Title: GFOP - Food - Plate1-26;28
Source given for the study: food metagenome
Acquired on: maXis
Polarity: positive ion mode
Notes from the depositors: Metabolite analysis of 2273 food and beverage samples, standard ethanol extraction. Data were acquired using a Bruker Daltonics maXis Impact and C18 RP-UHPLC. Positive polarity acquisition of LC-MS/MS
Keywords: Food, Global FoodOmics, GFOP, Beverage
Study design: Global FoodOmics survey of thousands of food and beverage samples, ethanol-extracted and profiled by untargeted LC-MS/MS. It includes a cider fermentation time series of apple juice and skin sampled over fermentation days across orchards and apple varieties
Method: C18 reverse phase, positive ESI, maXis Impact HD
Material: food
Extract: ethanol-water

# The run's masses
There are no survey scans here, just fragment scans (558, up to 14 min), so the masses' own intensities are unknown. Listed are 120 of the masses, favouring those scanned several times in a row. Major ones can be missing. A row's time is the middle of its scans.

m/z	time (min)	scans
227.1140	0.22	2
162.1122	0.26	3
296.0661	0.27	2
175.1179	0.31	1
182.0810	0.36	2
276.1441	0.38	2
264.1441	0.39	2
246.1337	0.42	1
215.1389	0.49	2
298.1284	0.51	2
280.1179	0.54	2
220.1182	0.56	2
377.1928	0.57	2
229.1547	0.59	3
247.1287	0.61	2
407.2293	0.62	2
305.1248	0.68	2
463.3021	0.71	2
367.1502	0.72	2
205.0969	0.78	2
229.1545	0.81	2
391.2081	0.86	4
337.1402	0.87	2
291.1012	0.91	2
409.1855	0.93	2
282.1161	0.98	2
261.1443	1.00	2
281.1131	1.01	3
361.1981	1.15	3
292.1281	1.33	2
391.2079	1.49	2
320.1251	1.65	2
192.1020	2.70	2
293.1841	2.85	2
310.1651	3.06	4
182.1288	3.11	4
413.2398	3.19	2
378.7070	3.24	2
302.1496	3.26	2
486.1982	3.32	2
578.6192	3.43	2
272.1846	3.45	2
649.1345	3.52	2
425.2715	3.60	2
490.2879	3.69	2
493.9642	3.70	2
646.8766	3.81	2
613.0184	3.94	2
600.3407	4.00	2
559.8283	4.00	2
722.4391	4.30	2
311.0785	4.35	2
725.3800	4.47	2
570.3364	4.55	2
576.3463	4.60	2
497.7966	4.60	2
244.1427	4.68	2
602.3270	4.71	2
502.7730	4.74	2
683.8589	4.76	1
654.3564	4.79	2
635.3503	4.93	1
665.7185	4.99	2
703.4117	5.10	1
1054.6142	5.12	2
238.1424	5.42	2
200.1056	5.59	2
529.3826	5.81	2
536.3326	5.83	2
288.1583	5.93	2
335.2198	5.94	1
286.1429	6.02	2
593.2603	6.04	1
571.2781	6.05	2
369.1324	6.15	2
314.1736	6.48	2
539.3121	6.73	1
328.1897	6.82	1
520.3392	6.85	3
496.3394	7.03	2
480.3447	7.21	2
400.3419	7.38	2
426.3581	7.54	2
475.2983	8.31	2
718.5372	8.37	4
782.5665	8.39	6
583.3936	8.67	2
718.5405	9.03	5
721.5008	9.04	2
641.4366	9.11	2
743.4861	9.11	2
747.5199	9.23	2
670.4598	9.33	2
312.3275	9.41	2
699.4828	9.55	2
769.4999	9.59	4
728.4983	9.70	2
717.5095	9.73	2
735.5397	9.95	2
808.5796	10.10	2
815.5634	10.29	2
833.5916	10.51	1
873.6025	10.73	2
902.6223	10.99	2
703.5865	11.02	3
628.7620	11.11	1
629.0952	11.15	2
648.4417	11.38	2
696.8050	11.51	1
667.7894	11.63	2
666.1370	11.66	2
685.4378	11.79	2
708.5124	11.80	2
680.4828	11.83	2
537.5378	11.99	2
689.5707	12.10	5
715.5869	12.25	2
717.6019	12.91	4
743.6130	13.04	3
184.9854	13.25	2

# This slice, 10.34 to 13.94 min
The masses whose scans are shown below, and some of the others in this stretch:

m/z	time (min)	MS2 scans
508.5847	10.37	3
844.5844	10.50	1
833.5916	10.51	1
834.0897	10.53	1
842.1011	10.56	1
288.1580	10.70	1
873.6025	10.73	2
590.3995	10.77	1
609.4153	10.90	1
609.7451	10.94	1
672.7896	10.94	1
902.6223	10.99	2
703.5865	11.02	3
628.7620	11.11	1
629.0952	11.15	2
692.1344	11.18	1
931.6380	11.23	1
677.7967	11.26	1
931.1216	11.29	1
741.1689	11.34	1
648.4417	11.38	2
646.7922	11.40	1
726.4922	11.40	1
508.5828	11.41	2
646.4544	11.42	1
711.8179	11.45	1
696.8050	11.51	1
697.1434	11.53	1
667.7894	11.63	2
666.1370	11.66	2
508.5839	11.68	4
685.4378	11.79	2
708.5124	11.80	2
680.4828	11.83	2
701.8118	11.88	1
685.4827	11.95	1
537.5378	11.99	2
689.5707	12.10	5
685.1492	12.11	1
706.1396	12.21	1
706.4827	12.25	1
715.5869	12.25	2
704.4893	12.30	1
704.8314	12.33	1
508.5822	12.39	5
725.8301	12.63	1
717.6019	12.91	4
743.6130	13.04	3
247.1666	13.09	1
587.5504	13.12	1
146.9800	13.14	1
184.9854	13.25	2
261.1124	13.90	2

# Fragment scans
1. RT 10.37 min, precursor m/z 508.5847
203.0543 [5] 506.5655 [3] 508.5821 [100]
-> Composition C35H74N+; not identified further.

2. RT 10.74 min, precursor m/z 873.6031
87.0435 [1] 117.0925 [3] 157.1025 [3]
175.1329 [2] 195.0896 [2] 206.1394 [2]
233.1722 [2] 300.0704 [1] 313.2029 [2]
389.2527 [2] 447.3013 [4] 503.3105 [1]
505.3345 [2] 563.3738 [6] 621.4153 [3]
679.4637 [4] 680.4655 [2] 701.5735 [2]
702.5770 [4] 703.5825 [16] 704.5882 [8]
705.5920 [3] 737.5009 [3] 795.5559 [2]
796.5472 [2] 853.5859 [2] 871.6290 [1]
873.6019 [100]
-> Mass differences fit C6H6 to 795.5559. By mass alone: 87.0435 C4H7O2+. No formula scored well. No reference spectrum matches.

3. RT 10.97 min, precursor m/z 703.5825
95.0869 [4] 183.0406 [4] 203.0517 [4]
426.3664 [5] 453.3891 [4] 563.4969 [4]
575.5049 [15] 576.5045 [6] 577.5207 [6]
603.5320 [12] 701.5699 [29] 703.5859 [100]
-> Ranked ion formulas (unconfirmed): C39H79N2O8+, score 0.12. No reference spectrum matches.

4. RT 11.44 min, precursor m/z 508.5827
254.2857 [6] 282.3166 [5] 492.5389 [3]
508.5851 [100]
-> Composition C35H74N+; not identified further. A better scan would help confirm this.
Peaks: 254.2857 C17H36N+; 282.3166 C19H40N+; 508.5851 C35H74N+ precursor

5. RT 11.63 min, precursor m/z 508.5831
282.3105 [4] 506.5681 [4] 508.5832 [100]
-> Tentative composition C35H74N+. A better scan would help confirm this.

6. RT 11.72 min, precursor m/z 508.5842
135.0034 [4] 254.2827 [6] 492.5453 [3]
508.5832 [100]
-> Tentative composition C35H74N+. A better scan would help confirm this.
Ranked candidates: N-hexadecyl-N-methyloctadecan-1-amine, CCCCCCCCCCCCCCCCCCN(C)CCCCCCCCCCCCCCCC as [M+H]+ (5%); triheptyl(tetradecyl)azanium, CCCCCCCCCCCCCC[N+](CCCCCCC)(CCCCCCC)CCCCCCC as [M]+ (3%); trioctyl(undecyl)azanium, CCCCCCCCCCC[N+](CCCCCCCC)(CCCCCCCC)CCCCCCCC as [M]+ (3%); something else (89%)
Peaks: 254.2827 C17H36N+; 492.5453 C34H70N+ (CH4 lost); 508.5832 C35H74N+ precursor

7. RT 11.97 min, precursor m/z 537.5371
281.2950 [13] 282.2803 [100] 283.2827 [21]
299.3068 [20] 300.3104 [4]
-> [M+H]+ of C34H68N2O2; a weak lead is N-[2-(hexadecanoylamino)ethyl]hexadecanamide, CCCCCCCCCCCCCCCC(=O)NCCNC(=O)CCCCCCCCCCCCCCC or something close to it. Class: Fatty Acyls.
Peaks: 281.2950 C18H37N2+; 282.2803 C18H36NO+; 299.3068 C18H39N2O+

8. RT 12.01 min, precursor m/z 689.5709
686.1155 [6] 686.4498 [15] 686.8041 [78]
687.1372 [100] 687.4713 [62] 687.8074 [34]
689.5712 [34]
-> Tentative composition C41H78NaO6+. Some main peaks are unassigned, so the spectrum may be mixed.

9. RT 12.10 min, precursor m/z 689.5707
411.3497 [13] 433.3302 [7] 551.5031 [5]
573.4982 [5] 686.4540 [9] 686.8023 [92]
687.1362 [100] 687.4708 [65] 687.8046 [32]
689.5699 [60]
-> Tentative composition C41H78NaO6+. Some main peaks are unassigned, so the spectrum may be mixed.

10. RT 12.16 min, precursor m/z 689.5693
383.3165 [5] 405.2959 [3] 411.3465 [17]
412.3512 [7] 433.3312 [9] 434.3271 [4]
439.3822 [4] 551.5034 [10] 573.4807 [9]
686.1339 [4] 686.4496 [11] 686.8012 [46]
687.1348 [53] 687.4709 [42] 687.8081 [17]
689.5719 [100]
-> Tentative composition C41H78NaO6+. Some main peaks are unassigned, so the spectrum may be mixed.

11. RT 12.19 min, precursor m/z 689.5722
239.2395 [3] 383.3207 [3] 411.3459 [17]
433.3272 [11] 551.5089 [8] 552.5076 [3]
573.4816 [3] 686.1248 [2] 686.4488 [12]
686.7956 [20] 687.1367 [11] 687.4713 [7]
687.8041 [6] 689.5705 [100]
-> Tentative composition C41H78NaO6+.

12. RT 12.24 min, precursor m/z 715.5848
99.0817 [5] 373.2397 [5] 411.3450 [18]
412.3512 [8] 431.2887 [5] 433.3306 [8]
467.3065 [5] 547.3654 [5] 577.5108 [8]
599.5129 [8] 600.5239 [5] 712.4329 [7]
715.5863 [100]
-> Tentative composition C43H80NaO6+.
Peaks: 577.5108 C35H70NaO4+; 715.5863 C43H80NaO6+ precursor

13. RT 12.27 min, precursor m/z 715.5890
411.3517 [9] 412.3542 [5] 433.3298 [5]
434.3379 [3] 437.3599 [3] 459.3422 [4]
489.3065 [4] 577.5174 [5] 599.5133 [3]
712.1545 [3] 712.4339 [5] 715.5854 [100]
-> Tentative composition C43H80NaO6+.
Peaks: 459.3422 C27H48NaO4+; 715.5854 C43H80NaO6+ precursor

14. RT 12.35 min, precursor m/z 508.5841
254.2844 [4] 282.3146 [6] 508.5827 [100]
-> Tentative composition C35H74N+.
Ranked candidates for C35H74N [M]+: hexadecyl-dioctyl-propylazanium, CCCCCCCCCCCCCCCC[N+](CCC)(CCCCCCCC)CCCCCCCC (7%); trioctyl(undecyl)azanium, CCCCCCCCCCC[N+](CCCCCCCC)(CCCCCCCC)CCCCCCCC (5%); something else (88%)
Peaks: 254.2844 C17H36N+; 282.3146 C19H40N+; 508.5827 C35H74N+ precursor

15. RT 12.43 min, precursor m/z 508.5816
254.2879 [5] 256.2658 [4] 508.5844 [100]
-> Tentative composition C35H74N+. A better scan would help confirm this.

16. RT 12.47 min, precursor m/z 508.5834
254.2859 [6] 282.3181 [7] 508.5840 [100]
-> Tentative composition C35H74N+. A better scan would help confirm this.

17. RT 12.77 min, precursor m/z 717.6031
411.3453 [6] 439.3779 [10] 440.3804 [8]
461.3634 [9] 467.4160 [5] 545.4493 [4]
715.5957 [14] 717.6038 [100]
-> Composition C43H82NaO6+; not identified further. A better scan would help confirm this.

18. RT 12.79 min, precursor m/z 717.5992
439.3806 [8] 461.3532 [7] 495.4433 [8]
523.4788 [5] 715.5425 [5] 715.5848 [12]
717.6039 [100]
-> Composition C43H82NaO6+; not identified further.

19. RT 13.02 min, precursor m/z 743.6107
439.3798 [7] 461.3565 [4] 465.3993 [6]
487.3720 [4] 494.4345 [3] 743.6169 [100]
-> Ion C45H84NaO6+, likely [M+Na]+ of C45H84O6; structure open. Class: Glycerolipids.
Peaks: 439.3798 C27H51O4+; 461.3565 C27H50NaO4+; 487.3720 C29H52NaO4+; 743.6169 C45H84NaO6+ precursor

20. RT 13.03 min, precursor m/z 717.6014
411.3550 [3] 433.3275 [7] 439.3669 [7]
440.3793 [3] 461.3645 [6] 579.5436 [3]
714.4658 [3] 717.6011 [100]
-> Composition C43H82NaO6+; not identified further. A better scan would help confirm this.

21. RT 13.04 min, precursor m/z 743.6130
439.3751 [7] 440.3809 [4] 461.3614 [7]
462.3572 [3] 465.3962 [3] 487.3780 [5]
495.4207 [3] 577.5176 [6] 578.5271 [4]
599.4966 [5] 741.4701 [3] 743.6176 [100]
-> Ion C45H84NaO6+, likely [M+Na]+ of C45H84O6; structure open. Class: Glycerolipids. A better scan would help confirm this.
Peaks: 465.3962 C29H53O4+; 487.3780 C29H52NaO4+; 599.4966 C37H68NaO4+; 743.6176 C45H84NaO6+ precursor

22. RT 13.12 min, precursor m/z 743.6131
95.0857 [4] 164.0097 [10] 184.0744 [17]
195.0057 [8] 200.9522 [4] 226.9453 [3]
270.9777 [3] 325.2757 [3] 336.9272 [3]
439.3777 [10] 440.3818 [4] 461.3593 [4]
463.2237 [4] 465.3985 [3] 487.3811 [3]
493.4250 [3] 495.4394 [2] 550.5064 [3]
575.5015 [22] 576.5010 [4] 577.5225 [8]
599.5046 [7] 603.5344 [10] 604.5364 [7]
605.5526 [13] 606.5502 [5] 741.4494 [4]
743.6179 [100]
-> By mass alone: 95.0857 C7H11+. Ranked ion formulas (unconfirmed): C42H83N2O8+, score 0.09. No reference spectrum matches.

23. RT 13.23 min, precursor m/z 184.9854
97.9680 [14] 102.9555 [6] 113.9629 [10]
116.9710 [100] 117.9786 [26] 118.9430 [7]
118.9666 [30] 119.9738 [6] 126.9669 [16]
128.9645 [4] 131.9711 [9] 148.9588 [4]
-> Likely inorganic or metal-containing ion.

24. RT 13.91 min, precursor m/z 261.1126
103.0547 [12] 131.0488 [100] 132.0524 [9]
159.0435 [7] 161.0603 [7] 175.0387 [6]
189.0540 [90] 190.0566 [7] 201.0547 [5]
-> Ion C15H17O4+, likely [M+H]+ of C15H16O4; structure open. Class: Coumarins and derivatives.
Ranked candidates: Meranzin, COc1ccc2ccc(=O)oc2c1CC(O)C(C)(C)O as [M+H-H2O]+ (13%); Isomeranzin, COc1ccc2ccc(=O)oc2c1CC(=O)C(C)C as [M+H]+ (9%); Meranzin, COc1ccc2ccc(=O)oc2c1CC1OC1(C)C as [M+H]+ (8%); something else (70%)
Peaks: 103.0547 C8H7+; 131.0488 C9H7O+; 159.0435 C10H7O2+; 161.0603 C10H9O2+; 175.0387 C10H7O3+ (C5H10O lost); 189.0540 C11H9O3+ (C4H8O lost); 201.0547 C12H9O3+ (C3H8O lost)

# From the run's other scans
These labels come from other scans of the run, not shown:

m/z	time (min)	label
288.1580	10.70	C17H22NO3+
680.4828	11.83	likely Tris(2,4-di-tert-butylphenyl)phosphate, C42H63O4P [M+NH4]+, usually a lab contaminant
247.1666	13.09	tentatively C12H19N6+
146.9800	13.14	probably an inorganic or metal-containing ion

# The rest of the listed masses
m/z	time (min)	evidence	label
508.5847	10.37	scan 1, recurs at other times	probably C35H74N+ (perhaps background, or a peak's tail)
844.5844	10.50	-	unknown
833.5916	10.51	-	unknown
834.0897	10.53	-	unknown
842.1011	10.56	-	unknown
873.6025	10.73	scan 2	unknown
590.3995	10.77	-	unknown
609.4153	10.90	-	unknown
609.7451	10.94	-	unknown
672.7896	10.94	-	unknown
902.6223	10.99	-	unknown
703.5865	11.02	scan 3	unknown
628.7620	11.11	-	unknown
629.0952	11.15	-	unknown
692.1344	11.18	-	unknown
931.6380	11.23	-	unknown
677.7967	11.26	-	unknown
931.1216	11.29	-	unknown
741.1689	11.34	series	likely a PEG-type polymer or detergent, in a series with steps of C2H4O
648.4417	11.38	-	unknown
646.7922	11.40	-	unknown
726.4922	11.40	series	likely a PEG-type polymer or detergent, in a series with steps of C2H4O
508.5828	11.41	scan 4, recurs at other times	probably C35H74N+ (perhaps background, or a peak's tail)
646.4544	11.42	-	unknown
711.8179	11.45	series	likely a PEG-type polymer or detergent, in a series with steps of C2H4O
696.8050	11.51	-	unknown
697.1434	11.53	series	likely a PEG-type polymer or detergent, in a series with steps of C2H4O
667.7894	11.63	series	likely a PEG-type polymer or detergent, in a series with steps of C2H4O
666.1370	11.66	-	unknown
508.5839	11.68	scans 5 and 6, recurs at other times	tentatively C35H74N+ (perhaps background, or a peak's tail)
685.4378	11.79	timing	probably [M+Na]+ of the molecule that gives 680.4828 (likely Tris(2,4-di-tert-butylphenyl)phosphate), usually a lab contaminant
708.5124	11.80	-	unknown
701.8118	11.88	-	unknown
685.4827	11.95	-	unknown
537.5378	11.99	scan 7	tentatively N-[2-(hexadecanoylamino)ethyl]hexadecanamide or an isomer, C34H68N2O2 [M+H]+, usually a lab contaminant
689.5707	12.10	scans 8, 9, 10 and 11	tentatively C41H78NaO6+ (the spectrum may be mixed)
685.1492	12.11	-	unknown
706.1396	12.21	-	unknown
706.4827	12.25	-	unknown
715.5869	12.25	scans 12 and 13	tentatively C43H80NaO6+
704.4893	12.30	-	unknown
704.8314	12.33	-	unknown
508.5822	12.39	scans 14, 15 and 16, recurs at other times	tentatively C35H74N+ (perhaps background, or a peak's tail)
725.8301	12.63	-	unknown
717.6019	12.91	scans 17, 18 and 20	probably C43H82NaO6+
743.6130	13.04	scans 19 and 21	probably C45H84O6 [M+Na]+
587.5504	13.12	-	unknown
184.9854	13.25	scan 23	probably an inorganic or metal-containing ion
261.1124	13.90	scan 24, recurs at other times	probably C15H16O4 [M+H]+ (perhaps background, or a peak's tail)

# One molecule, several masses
- At 11.83 min, 2 masses probably come from one molecule, likely Tris(2,4-di-tert-butylphenyl)phosphate (C42H63O4P), usually a lab contaminant: 680.4828 [M+NH4]+ and 685.4378 [M+Na]+.